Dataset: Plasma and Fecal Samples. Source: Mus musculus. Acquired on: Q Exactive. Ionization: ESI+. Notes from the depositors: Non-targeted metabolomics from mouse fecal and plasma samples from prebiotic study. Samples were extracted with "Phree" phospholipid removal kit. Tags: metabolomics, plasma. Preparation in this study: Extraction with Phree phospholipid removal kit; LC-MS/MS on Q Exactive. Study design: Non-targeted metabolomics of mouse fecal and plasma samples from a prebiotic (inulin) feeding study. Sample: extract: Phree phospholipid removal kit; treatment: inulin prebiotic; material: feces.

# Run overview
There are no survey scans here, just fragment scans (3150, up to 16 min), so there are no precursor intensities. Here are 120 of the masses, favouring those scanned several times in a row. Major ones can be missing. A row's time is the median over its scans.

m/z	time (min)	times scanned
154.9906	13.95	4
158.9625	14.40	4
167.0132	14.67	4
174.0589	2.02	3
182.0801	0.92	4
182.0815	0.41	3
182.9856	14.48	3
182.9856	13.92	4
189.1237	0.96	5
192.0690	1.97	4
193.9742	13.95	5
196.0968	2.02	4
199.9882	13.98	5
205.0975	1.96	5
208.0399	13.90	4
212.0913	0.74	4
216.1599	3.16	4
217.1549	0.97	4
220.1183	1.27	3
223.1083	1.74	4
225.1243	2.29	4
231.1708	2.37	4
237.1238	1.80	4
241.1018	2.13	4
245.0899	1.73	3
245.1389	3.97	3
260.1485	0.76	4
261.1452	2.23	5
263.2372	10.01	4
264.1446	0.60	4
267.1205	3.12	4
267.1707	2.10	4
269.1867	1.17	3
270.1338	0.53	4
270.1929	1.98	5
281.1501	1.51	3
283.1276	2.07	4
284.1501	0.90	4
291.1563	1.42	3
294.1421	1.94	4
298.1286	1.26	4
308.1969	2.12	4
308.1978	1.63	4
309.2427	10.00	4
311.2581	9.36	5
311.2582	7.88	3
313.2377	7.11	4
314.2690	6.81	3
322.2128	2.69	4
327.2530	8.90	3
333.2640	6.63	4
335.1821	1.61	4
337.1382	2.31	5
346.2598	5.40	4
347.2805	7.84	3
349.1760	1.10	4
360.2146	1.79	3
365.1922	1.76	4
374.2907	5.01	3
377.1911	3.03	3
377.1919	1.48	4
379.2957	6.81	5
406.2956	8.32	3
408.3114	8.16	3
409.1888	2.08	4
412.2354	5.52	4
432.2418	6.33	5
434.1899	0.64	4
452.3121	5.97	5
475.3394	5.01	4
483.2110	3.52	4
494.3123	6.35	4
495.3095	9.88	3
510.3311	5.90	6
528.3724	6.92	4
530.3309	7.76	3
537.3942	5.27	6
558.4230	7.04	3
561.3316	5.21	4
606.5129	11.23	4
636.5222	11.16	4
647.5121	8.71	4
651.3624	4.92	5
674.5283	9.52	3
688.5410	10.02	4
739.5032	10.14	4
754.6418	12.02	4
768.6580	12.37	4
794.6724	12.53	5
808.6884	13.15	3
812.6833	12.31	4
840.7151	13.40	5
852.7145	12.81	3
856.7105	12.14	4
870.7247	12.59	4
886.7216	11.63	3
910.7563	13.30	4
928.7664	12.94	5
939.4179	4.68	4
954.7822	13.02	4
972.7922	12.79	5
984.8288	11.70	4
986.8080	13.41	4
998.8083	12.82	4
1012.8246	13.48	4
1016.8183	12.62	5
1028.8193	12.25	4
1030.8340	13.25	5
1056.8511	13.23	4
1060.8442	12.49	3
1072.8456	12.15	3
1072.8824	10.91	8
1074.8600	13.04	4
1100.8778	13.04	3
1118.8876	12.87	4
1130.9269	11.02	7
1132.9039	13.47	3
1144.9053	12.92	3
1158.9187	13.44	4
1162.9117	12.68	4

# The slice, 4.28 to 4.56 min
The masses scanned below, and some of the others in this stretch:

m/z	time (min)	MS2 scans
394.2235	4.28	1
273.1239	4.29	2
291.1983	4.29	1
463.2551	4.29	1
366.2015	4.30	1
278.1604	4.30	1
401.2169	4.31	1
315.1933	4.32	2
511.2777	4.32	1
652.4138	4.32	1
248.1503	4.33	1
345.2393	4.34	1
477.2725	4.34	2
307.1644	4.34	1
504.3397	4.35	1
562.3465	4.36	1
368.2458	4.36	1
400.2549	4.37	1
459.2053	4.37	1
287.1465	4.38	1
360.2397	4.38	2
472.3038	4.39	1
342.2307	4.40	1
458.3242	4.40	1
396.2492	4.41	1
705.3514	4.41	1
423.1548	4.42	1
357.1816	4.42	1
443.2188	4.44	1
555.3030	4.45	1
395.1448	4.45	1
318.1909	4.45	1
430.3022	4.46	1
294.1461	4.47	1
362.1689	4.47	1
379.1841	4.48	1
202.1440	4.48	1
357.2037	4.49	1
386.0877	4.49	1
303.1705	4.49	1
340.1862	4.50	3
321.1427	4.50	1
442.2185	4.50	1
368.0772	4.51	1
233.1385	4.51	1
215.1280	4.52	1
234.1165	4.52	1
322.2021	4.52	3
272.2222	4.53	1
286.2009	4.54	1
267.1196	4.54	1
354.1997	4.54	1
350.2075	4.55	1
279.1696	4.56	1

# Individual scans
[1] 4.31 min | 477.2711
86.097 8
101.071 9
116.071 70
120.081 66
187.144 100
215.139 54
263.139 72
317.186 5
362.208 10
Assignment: Likely formula C24H36N4O6 ([M+H]+, ion C24H37N4O6+). Class: Polypeptides.
Possible structures for C24H36N4O6 [M+H]+ (probability):
CCC(C)C(NC(=O)C(N)C(C)O)C(=O)NC(Cc1ccccc1)C(=O)N1CCCC1C(=O)O (in silico) 19%
CC(C)CC(NC(=O)C(N)C(C)O)C(=O)NC(Cc1ccccc1)C(=O)N1CCCC1C(=O)O (in silico) 3%
none of these 78%
Peak assignments:
86.097 C5H12N+
101.071 C4H9N2O+
116.071 C5H10NO2+
120.081 C8H10N+
187.144 C9H19N2O2+
215.139 C10H19N2O3+
263.139 C14H19N2O3+
317.186 C18H25N2O3+ (loss of C6H12N2O3)
362.208 C19H28N3O4+ (loss of C5H9NO2)

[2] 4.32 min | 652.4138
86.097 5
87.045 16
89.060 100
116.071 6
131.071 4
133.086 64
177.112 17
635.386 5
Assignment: Best ion formula, uncertain: C28H62NO15+. Class: Organooxygen compounds.
Peak assignments:
87.045 C4H7O2+
89.060 C4H9O2+
131.071 C6H11O3+
133.086 C6H13O3+
177.112 C8H17O4+
635.386 C28H59O15+ (loss of NH3)

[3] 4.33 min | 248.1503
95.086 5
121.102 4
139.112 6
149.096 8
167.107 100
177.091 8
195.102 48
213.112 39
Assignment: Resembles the [M+NH4]+ spectrum of 4-Oxododecanedioic acid (O=C(O)CCCCCCCC(=O)CCC(=O)O, m/z 262.1649); the precursor differs by -CH2. Likely C11H18O5, observed as [M+NH4]+. The formula is firmer than the structure.
Peak assignments:
95.086 C7H11+ (loss of C4H11NO5)
121.102 C9H13+
139.112 C9H15O+ (loss of C2H7NO4)
149.096 C10H13O+
167.107 C10H15O2+
177.091 C11H13O2+
195.102 C11H15O3+ (loss of 2 H2O + NH3)
213.112 C11H17O4+ (loss of H2O + NH3)

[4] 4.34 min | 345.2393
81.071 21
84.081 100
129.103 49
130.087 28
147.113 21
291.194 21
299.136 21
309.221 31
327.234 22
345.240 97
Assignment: Likely formula C17H32N2O5 ([M+H]+, ion C17H33N2O5+).
Possible structures for C17H32N2O5 [M+H]+ (probability):
NCCCCC(NC(=O)CCCCCCCCCC(=O)O)C(=O)O (in silico) 13%
none of these 87%
Peak assignments:
81.071 C6H9+
84.081 C5H10N+
129.103 C6H13N2O+
130.087 C6H12NO2+
147.113 C6H15N2O2+ (loss of C11H18O3)
345.240 precursor

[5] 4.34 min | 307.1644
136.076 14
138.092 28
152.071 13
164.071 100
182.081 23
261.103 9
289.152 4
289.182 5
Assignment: Best ion formula, uncertain: C16H23N2O4+.
Peak assignments:
136.076 C8H10NO+ (loss of C8H13NO3)
138.092 C8H12NO+ (loss of C8H11NO3)
152.071 C8H10NO2+ (loss of C8H13NO2)
164.071 C9H10NO2+ (loss of C7H13NO2)
182.081 C9H12NO3+ (loss of C7H11NO)

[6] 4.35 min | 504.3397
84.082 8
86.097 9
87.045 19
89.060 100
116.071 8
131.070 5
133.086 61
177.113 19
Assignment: Likely formula C22H46O11 ([M+NH4]+, ion C22H50NO11+). Class: Organooxygen compounds.
Possible structures for C22H46O11 [M+NH4]+ (probability):
CC(O)COC(C)COCCOCCOCCOCCOCCOCCOCCOCCO (in silico) 12%
OCCOCCOCCOCCOCCCCOCCOCCOCCOCCOCCO 4%
CC(CO)OCC(C)OCCOCCOCCOCCOCCOCCOCCOCCO (in silico) 3%
none of these 81%
Peak assignments:
87.045 C4H7O2+
89.060 C4H9O2+
131.070 C6H11O3+
133.086 C6H13O3+
177.113 C8H17O4+

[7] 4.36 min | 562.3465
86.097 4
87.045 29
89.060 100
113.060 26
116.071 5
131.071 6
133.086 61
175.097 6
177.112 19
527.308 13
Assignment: Best ion formula, uncertain: C24H52NO13+.
Possible structures for C24H48O13 [M+NH4]+ (probability):
O=CCOCCOCCOCCOCCOCCOCCOCCOCCOCCOCCOCCO 26%
COC(=O)CCOCCOCCOCCOCCOCCOCCOCCOCCOCCOCCO 4%
none of these 70%
Peak assignments:
87.045 C4H7O2+
89.060 C4H9O2+
113.060 C6H9O2+
131.071 C6H11O3+
133.086 C6H13O3+
175.097 C8H15O4+
177.112 C8H17O4+
527.308 C24H47O12+ (loss of H2O + NH3)

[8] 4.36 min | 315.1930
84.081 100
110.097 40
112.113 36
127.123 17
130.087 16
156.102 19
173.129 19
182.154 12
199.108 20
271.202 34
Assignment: Best ion formula, uncertain: C15H27N2O5+. This scan alone may not settle the call.
Peak assignments:
84.081 C5H10N+
110.097 C7H12N+
112.113 C7H14N+
127.123 C7H15N2+ (loss of C8H12O5)
130.087 C6H12NO2+ (loss of C9H15NO3)
156.102 C8H14NO2+ (loss of C7H13NO3)
173.129 C8H17N2O2+ (loss of C7H10O3)
182.154 C11H20NO+ (loss of C4H7NO4)
199.108 C9H15N2O3+ (loss of C6H12O2)
271.202 C14H27N2O3+ (loss of CO2)

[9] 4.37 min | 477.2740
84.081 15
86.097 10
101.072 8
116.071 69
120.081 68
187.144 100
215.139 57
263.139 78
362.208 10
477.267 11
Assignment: Likely formula C24H36N4O6 ([M+H]+, ion C24H37N4O6+). Class: Polypeptides.
Possible structures for C24H36N4O6 [M+H]+ (probability):
CCC(C)C(NC(=O)C(N)C(C)O)C(=O)NC(Cc1ccccc1)C(=O)N1CCCC1C(=O)O (in silico) 13%
CC(C)CC(NC(=O)C(N)C(C)O)C(=O)NC(Cc1ccccc1)C(=O)N1CCCC1C(=O)O (in silico) 8%
none of these 79%
Peak assignments:
84.081 C5H10N+
86.097 C5H12N+
101.072 C4H9N2O+
116.071 C5H10NO2+
120.081 C8H10N+
187.144 C9H19N2O2+
215.139 C10H19N2O3+
263.139 C14H19N2O3+
362.208 C19H28N3O4+ (loss of C5H9NO2)
477.267 precursor

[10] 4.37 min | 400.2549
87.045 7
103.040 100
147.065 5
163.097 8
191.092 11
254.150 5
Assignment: Likely formula C17H34O9 ([M+NH4]+, ion C17H38NO9+).
Peak assignments:
87.045 C4H7O2+
103.040 C4H7O3+
147.065 C6H11O4+
163.097 C7H15O4+
191.092 C8H15O5+

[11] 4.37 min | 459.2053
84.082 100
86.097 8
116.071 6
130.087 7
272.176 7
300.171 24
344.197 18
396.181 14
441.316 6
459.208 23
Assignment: Low-mass fragments fit 130.087 C6H12NO2+, 116.071 C5H10NO2+, 86.097 C5H12N+, 84.082 C5H10N+. No formula scored well. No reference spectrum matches.

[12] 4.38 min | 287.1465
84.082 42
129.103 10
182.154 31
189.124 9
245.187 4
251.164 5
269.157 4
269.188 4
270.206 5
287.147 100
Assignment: Low-mass fragments fit 129.103 C6H13N2O+, 84.082 C5H10N+. No formula scored well. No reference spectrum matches.

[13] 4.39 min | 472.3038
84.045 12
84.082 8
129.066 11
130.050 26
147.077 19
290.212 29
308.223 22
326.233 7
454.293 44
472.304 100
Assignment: Precursor loses H2O to 454.293. Low-mass fragments fit 147.077 C5H11N2O3+, 130.050 C5H8NO3+, 129.066 C5H9N2O2+, 84.082 C5H10N+, 84.045 C4H6NO+. No formula scored well. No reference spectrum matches.

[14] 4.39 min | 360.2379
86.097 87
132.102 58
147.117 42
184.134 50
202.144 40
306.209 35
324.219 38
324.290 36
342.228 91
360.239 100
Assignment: Likely formula C18H33NO6 ([M+H]+, ion C18H34NO6+).
Peak assignments:
86.097 C5H12N+
132.102 C6H14NO2+
147.117 C11H15+
184.134 C10H18NO2+ (loss of C8H16O4)
202.144 C10H20NO3+ (loss of C8H14O3)
324.219 C18H30NO4+ (loss of 2 H2O)
342.228 C18H32NO5+ (loss of H2O)
360.239 precursor

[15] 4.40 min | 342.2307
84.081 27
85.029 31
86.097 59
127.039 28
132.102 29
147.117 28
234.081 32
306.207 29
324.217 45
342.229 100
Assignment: Best ion formula, uncertain: C18H32NO5+.
Peak assignments:
84.081 C5H10N+
85.029 C4H5O2+
86.097 C5H12N+
127.039 C6H7O3+
132.102 C6H14NO2+
147.117 C11H15+ (loss of C7H17NO5)
306.207 C18H28NO3+ (loss of 2 H2O)
324.217 C18H30NO4+ (loss of H2O)
342.229 precursor

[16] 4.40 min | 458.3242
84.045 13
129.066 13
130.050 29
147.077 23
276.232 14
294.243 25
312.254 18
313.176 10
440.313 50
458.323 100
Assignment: Likely formula C23H43N3O6 ([M+H]+, ion C23H44N3O6+). Class: Carboxylic acids and derivatives.
Possible structures for C23H43N3O6 [M+H]+ (probability):
CC1NC(CCC(O)CCCCCCCCC(=O)NC(CCC(N)=O)C(=O)O)CCC1O (in silico) 6%
NC(=O)CCC(NC(=O)CCCCCCCCCCCCC=CC(O)C(N)CO)C(=O)O (in silico) 4%
none of these 90%
Peak assignments:
84.045 C4H6NO+
129.066 C5H9N2O2+
130.050 C5H8NO3+
147.077 C5H11N2O3+
276.232 C18H30NO+ (loss of C5H14N2O5)
294.243 C18H32NO2+ (loss of C5H12N2O4)
312.254 C18H34NO3+ (loss of C5H10N2O3)
313.176 C15H25N2O5+ (loss of C8H19NO)
440.313 C23H42N3O5+ (loss of H2O)
458.323 precursor

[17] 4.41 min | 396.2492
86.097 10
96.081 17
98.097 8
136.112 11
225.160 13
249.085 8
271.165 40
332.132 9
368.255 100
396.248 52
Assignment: Precursor loses CO to 368.255. Low-mass fragments fit 136.112 C9H14N+, 98.097 C6H12N+, 96.081 C6H10N+, 86.097 C5H12N+. Ranked ion formulas (unconfirmed): C20H34N3O5+, score 0.30. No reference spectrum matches.

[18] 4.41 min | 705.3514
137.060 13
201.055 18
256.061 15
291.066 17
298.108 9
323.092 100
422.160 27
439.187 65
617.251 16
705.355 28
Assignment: Likely formula C38H48N4O9 ([M+H]+, ion C38H49N4O9+).
Peak assignments:
137.060 C8H9O2+
201.055 C12H9O3+
256.061 C14H10NO4+
291.066 C18H11O4+
298.108 C17H16NO4+
323.092 C19H15O5+
422.160 C24H24NO6+
439.187 C24H27N2O6+
617.251 C34H37N2O9+ (loss of C4H12N2)
705.355 precursor

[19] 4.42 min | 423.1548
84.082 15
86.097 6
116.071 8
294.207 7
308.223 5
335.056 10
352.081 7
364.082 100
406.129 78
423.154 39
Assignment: Precursor ion composition C23H23N2O6+; no structure assigned.
Peak assignments:
84.082 C5H10N+
86.097 C5H12N+
116.071 C5H10NO2+
335.056 C19H11O6+ (loss of C4H12N2)
352.081 C19H14NO6+ (loss of C4H9N)
364.082 C20H14NO6+ (loss of C3H9N)
406.129 C23H20NO6+ (loss of NH3)
423.154 precursor

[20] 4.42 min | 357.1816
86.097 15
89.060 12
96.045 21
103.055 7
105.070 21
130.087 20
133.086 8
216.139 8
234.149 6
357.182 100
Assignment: Formula C20H24N2O4 ([M+H]+), rings plus double bonds: 10. No structure assigned.
Peak assignments:
86.097 C5H12N+
96.045 C5H6NO+
103.055 C8H7+
105.070 C8H9+
130.087 C6H12NO2+
216.139 C14H18NO+ (loss of C6H7NO3)
234.149 C14H20NO2+ (loss of C6H5NO2)
357.182 precursor

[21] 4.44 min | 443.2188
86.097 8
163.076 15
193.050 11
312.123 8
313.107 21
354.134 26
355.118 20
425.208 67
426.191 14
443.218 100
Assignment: Precursor loses NH3 to 426.191, H2O to 425.208. Ranked ion formulas (unconfirmed): C24H31N2O6+, score 0.83. Under C24H31N2O6+: assigned product ions: 426.191 C24H28NO6+, 425.208 C24H29N2O5+, 355.118 C20H19O6+, 354.134 C20H20NO5+, 313.107 C18H17O5+, 312.123 C18H18NO4+, 193.050 C10H9O4+, 163.076 C10H11O2+, 86.097 C5H12N+. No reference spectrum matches.

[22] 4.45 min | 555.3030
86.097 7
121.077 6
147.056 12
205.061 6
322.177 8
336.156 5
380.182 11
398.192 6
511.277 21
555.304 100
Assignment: Low-mass fragments fit 121.077 C7H9N2+, 86.097 C5H12N+. Ranked ion formulas (unconfirmed): C26H43N4O9+, score 0.41. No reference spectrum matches.

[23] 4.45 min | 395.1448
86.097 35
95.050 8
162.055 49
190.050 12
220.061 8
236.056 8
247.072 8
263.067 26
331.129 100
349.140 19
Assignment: Formula C18H22N2O8 ([M+H]+), rings plus double bonds: 9. No structure assigned.
Peak assignments:
86.097 C5H12N+
95.050 C6H7O+
162.055 C9H8NO2+
190.050 C10H8NO3+
220.061 C11H10NO4+ (loss of C7H13NO4)
236.056 C11H10NO5+ (loss of C7H13NO3)
247.072 C12H11N2O4+ (loss of C6H12O4)
263.067 C12H11N2O5+ (loss of C6H12O3)
331.129 C17H19N2O5+ (loss of CH2O2 + H2O)
349.140 C17H21N2O6+ (loss of CH2O2)

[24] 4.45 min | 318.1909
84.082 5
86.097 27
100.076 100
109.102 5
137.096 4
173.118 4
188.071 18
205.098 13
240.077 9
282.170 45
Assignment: Precursor loses 2 H2O to 282.170. Ranked ion formulas (unconfirmed): C15H28NO6+, score 0.83. Top candidate: [M+H]+ of C15H27NO6. Under C15H28NO6+: fragment formulas: 282.170 C15H24NO4+, 173.118 C9H17O3+, 137.096 C9H13O+, 109.102 C8H13+, 100.076 C5H10NO+, 86.097 C5H12N+, 84.082 C5H10N+. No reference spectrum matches.

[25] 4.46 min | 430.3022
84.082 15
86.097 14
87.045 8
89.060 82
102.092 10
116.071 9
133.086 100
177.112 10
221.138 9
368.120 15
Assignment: Likely formula C19H40O9 ([M+NH4]+, ion C19H44NO9+). Class: Organooxygen compounds.
Possible structures for C19H40O9 [M+NH4]+ (probability):
CC(CO)OCC(C)OCC(C)OCCOCCOCCOCCOCCO (in silico) 15%
CCCOCCOCCOCCOCCOCCOCCOCCOCCO 7%
CC(C)OCCOCCOCCOCCOCCOCCOCCOCCO 4%
CC(O)COC(C)COC(C)COCCOCCOCCOCCOCCO (in silico) 3%
none of these 71%
Peak assignments:
87.045 C4H7O2+
89.060 C4H9O2+
133.086 C6H13O3+
177.112 C8H17O4+
221.138 C10H21O5+

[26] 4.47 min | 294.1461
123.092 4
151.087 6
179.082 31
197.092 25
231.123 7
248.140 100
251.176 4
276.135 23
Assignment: Precursor loses CH2O2 to 248.140. Ranked ion formulas (unconfirmed): C14H20N3O4+, score 0.73. Top candidate: [M+H]+ of C14H19N3O4. Under C14H20N3O4+: fragment formulas: 276.135 C14H18N3O3+, 248.140 C13H18N3O2+, 197.092 C9H13N2O3+, 179.082 C9H11N2O2+, 151.087 C8H11N2O+, 123.092 C7H11N2+. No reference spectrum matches.

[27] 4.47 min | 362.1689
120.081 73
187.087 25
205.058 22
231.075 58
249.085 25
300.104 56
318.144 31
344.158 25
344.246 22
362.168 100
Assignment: Likely formula C16H25N3O5 ([M+Na]+, ion C16H25N3NaO5+). Class: Carboxylic acids and derivatives.
Peak assignments:
120.081 C8H10N+
187.087 C11H11N2O+
205.058 C8H10N2NaO3+ (loss of C8H15NO2)
231.075 C10H12N2NaO3+ (loss of C6H13NO2)
249.085 C10H14N2NaO4+ (loss of C6H11NO)
318.144 C14H21N3NaO4+ (loss of C2H4O)
344.158 C16H23N3NaO4+ (loss of H2O)
362.168 precursor

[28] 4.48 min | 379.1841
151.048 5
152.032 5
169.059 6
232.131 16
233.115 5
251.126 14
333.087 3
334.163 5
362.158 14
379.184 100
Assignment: Best ion formula, uncertain: C17H28N2NaO6+. Class: Carboxylic acids and derivatives.
Peak assignments:
151.048 C5H8N2NaO2+
152.032 C5H7NNaO3+
169.059 C5H10N2NaO3+
232.131 C12H19NNaO2+ (loss of C5H9NO4)
233.115 C12H18NaO3+ (loss of C5H10N2O3)
334.163 C16H25NNaO5+ (loss of CH3NO)
362.158 C17H25NNaO6+ (loss of NH3)
379.184 precursor

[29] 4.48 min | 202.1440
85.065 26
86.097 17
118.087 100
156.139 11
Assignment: Likely formula C10H19NO3 ([M+H]+, ion C10H20NO3+). Class: Carboxylic acids and derivatives.
Peak assignments:
85.065 C5H9O+ (loss of C5H11NO2)
86.097 C5H12N+ (loss of C5H8O3)
118.087 C5H12NO2+ (loss of C5H8O)
156.139 C9H18NO+ (loss of CH2O2)

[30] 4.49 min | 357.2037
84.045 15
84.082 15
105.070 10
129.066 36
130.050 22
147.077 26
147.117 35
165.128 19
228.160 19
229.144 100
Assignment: Likely formula C17H28N2O6 ([M+H]+, ion C17H29N2O6+). Class: Carboxylic acids and derivatives.
Peak assignments:
84.045 C4H6NO+
84.082 C5H10N+
105.070 C8H9+
129.066 C5H9N2O2+
130.050 C5H8NO3+
147.077 C5H11N2O3+
147.117 C11H15+
165.128 C11H17O+ (loss of C6H12N2O5)
228.160 C12H22NO3+ (loss of C5H7NO3)
229.144 C12H21O4+ (loss of C5H8N2O2)

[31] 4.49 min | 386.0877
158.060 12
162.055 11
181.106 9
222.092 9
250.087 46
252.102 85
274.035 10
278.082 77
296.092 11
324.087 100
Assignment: Likely formula C19H15NO8 ([M+H]+, ion C19H16NO8+).
Peak assignments:
158.060 C10H8NO+
162.055 C9H8NO2+
222.092 C15H12NO+ (loss of C4H4O7)
250.087 C16H12NO2+ (loss of C3H4O6)
252.102 C16H14NO2+ (loss of C3H2O6)
274.035 C13H8NO6+ (loss of C6H8O2)
278.082 C17H12NO3+ (loss of C2H4O5)
296.092 C17H14NO4+ (loss of C2H2O4)
324.087 C18H14NO5+ (loss of CH2O3)

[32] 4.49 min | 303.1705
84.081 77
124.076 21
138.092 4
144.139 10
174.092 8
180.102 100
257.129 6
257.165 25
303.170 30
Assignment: Likely formula C17H22N2O3 ([M+H]+, ion C17H23N2O3+). This scan alone may not settle the call.
Peak assignments:
84.081 C5H10N+
124.076 C7H10NO+ (loss of C10H13NO2)
138.092 C8H12NO+ (loss of C9H11NO2)
144.139 C8H18NO+ (loss of C9H5NO2)
174.092 C11H12NO+ (loss of C6H11NO2)
180.102 C10H14NO2+ (loss of C7H9NO)
257.129 C15H17N2O2+ (loss of C2H6O)
257.165 C16H21N2O+ (loss of CH2O2)
303.170 precursor

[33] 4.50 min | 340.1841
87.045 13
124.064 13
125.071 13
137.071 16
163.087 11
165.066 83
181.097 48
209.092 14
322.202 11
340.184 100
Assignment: Appears at about the same time as scan 27, and together they fit one molecule, C16H25N3O5, as [M+Na]+ there and [M+H]+ here. Without that clue: Low-mass fragments fit 125.071 C6H9N2O+, 87.045 C4H7O2+. No formula scored well. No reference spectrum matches.

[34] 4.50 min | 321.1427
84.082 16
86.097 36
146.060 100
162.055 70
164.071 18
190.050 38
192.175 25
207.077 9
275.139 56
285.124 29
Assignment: Low-mass fragments fit 86.097 C5H12N+, 84.082 C5H10N+. No formula scored well. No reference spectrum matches.

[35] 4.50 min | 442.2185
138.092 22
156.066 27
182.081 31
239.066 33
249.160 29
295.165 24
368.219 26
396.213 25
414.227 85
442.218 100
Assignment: Precursor loses CH2O2 to 396.213, C2H2O3 to 368.219. Ranked ion formulas (unconfirmed): C20H32N3O8+, score 0.82. Top candidate: [M+H]+ of C20H31N3O8. Under C20H32N3O8+: fragment formulas: 414.227 C19H32N3O7+, 396.213 C19H30N3O6+, 368.219 C18H30N3O5+, 295.165 C15H23N2O4+, 249.160 C14H21N2O2+, 239.066 C10H11N2O5+, 182.081 C9H12NO3+, 156.066 C7H10NO3+, 138.092 C8H12NO+. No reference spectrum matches.

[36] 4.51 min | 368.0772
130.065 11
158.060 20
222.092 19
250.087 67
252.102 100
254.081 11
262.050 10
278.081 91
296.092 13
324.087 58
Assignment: Appears at about the same time as scan 31, and together they fit one molecule, C19H15NO8, as [M+H]+ there and [M+H-H2O]+ here. So this ion is probably C19H14NO7+.
Peak assignments:
130.065 C9H8N+
158.060 C10H8NO+
222.092 C15H12NO+ (loss of C4H2O6)
250.087 C16H12NO2+ (loss of C3H2O5)
252.102 C16H14NO2+ (loss of C3O5)
254.081 C15H12NO3+ (loss of C4H2O4)
278.081 C17H12NO3+ (loss of C2H2O4)
296.092 C17H14NO4+ (loss of C2O3)
324.087 C18H14NO5+ (loss of CO2)

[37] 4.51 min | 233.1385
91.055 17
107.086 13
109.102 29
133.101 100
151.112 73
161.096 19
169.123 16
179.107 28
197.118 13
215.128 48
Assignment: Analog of Hydroxysebacic acid (O=C(O)CCCCCCC(O)CC(=O)O); mass difference +14.0157, +CH2. That gives C11H20O5 ([M+H]+). Reads as one more CH2 (methylated form or homolog). The formula is firmer than the structure.
Peak assignments:
91.055 C7H7+
107.086 C8H11+
109.102 C8H13+ (loss of C3H8O5)
133.101 C10H13+
151.112 C10H15O+
161.096 C11H13O+
169.123 C10H17O2+ (loss of CH2O2 + H2O)
179.107 C11H15O2+ (loss of 3 H2O)
197.118 C11H17O3+ (loss of 2 H2O)
215.128 C11H19O4+ (loss of H2O)

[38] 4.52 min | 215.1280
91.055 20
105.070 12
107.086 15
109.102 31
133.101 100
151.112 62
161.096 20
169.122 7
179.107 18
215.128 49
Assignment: Appears at about the same time as scan 37, and the two masses fit one molecule, C11H20O5, as [M+H]+ there and [M+H-H2O]+ here. Without that clue: Formula C11H18O4, ion [M+H]+. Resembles 2-Undecenedioic acid (O=C(O)C=CCCCCCCCC(=O)O) but not peak for peak; possibly an isomer. Compound class: Lipids and lipid-like molecules > Fatty Acyls.
Peak assignments:
91.055 C7H7+
105.070 C8H9+
107.086 C8H11+ (loss of C3H8O4)
109.102 C8H13+ (loss of C3H6O4)
133.101 C10H13+
151.112 C10H15O+ (loss of CH2O2 + H2O)
215.128 precursor

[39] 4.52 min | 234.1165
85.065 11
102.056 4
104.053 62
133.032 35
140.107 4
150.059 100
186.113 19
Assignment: Likely formula C10H19NO3S ([M+H]+, ion C10H20NO3S+). Class: Carboxylic acids and derivatives.
Peak assignments:
85.065 C5H9O+ (loss of C5H11NO2S)
102.056 C4H8NO2+ (loss of C6H12OS)
104.053 C4H10NS+ (loss of C6H10O3)
133.032 C5H9O2S+ (loss of C5H11NO)
140.107 C8H14NO+ (loss of C2H6O2S)
150.059 C5H12NO2S+ (loss of C5H8O)
186.113 C9H16NO3+ (loss of CH4S)

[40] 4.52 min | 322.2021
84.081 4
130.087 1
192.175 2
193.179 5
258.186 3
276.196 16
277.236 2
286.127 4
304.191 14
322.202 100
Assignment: Likely formula C18H27NO4 ([M+H]+, ion C18H28NO4+).
Possible structures for C18H27NO4 [M+H]+ (probability):
CC(C)(C)c1ccc(CCCNC(CCC(=O)O)C(=O)O)cc1 16%
none of these 84%
Peak assignments:
84.081 C5H10N+
130.087 C6H12NO2+ (loss of C12H16O2)
192.175 C13H22N+ (loss of C5H6O4)
258.186 C17H24NO+ (loss of CH2O2 + H2O)
276.196 C17H26NO2+ (loss of CH2O2)
304.191 C18H26NO3+ (loss of H2O)
322.202 precursor

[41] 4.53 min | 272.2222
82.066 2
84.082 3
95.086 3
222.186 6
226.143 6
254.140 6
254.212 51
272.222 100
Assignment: Likely formula C15H29NO3 ([M+H]+, ion C15H30NO3+).
Possible structures for C15H29NO3 [M+H]+ (probability):
COC(=O)CCCCCCCC1CCC(O)C(C)N1 6%
CCCCCC(O)C=CCNCCCCCC(=O)O 4%
none of these 90%
Peak assignments:
82.066 C5H8N+ (loss of C10H22O3)
84.082 C5H10N+ (loss of C10H20O3)
95.086 C7H11+ (loss of C8H19NO3)
222.186 C14H24NO+
254.212 C15H28NO2+ (loss of H2O)
272.222 precursor

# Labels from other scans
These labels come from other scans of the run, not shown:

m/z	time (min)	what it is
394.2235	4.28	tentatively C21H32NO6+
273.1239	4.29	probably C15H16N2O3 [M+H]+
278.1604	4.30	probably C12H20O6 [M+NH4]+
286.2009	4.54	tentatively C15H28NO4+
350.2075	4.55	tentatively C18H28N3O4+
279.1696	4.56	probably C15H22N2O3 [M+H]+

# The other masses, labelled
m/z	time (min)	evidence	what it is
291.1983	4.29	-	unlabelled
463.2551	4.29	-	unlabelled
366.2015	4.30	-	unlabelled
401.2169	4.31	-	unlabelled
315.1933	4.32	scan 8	tentatively C15H27N2O5+
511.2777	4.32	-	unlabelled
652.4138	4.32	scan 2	tentatively C28H62NO15+
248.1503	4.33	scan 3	probably C11H18O5 [M+NH4]+
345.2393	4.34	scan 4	probably C17H32N2O5 [M+H]+
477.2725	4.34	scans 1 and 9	probably C24H36N4O6 [M+H]+
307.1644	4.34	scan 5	tentatively C16H23N2O4+
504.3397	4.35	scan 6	probably C22H46O11 [M+NH4]+
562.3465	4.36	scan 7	tentatively C24H52NO13+
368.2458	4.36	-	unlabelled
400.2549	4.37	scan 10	probably C17H34O9 [M+NH4]+
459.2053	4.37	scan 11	unlabelled
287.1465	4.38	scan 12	unlabelled
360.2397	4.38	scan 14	probably C18H33NO6 [M+H]+
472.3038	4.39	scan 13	unlabelled
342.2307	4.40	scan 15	tentatively C18H32NO5+
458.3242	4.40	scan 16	probably C23H43N3O6 [M+H]+
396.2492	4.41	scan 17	unlabelled
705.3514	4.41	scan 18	probably C38H48N4O9 [M+H]+
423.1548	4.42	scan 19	C23H23N2O6+
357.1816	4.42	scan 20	probably C20H24N2O4 [M+H]+
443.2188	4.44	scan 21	unlabelled
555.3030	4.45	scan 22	unlabelled
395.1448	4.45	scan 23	probably C18H22N2O8 [M+H]+
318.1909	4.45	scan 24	unlabelled
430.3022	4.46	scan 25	probably C19H40O9 [M+NH4]+
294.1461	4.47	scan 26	unlabelled
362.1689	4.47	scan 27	probably C16H25N3O5 [M+Na]+
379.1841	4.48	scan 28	tentatively C17H28N2NaO6+
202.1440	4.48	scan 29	probably C10H19NO3 [M+H]+
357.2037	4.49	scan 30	probably C17H28N2O6 [M+H]+
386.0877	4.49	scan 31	probably C19H15NO8 [M+H]+
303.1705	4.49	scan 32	probably C17H22N2O3 [M+H]+
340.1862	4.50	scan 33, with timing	probably [M+H]+ of the molecule that gives 362.1689 (C16H25N3O5)
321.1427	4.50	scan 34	unlabelled
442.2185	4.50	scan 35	unlabelled
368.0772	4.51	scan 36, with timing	probably [M+H-H2O]+ of the molecule that gives 386.0877 (C19H15NO8)
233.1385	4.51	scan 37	probably C11H20O5 [M+H]+
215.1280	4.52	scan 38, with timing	tentatively 2-Undecenedioic acid or an isomer, C11H18O4 [M+H]+, though it may just be [M+H-H2O]+ of the molecule that gives 233.1385 (C11H20O5)
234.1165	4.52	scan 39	probably C10H19NO3S [M+H]+
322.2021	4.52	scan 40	probably C18H27NO4 [M+H]+
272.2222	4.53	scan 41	probably C15H29NO3 [M+H]+
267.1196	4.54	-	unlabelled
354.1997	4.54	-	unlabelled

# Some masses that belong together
- At 4.47 min, 2 masses probably come from one molecule, C16H25N3O5: 362.1689 [M+Na]+ and 340.1862 [M+H]+.
- At 4.49 min, 2 masses probably come from one molecule, C19H15NO8: 386.0877 [M+H]+ and 368.0772 [M+H-H2O]+.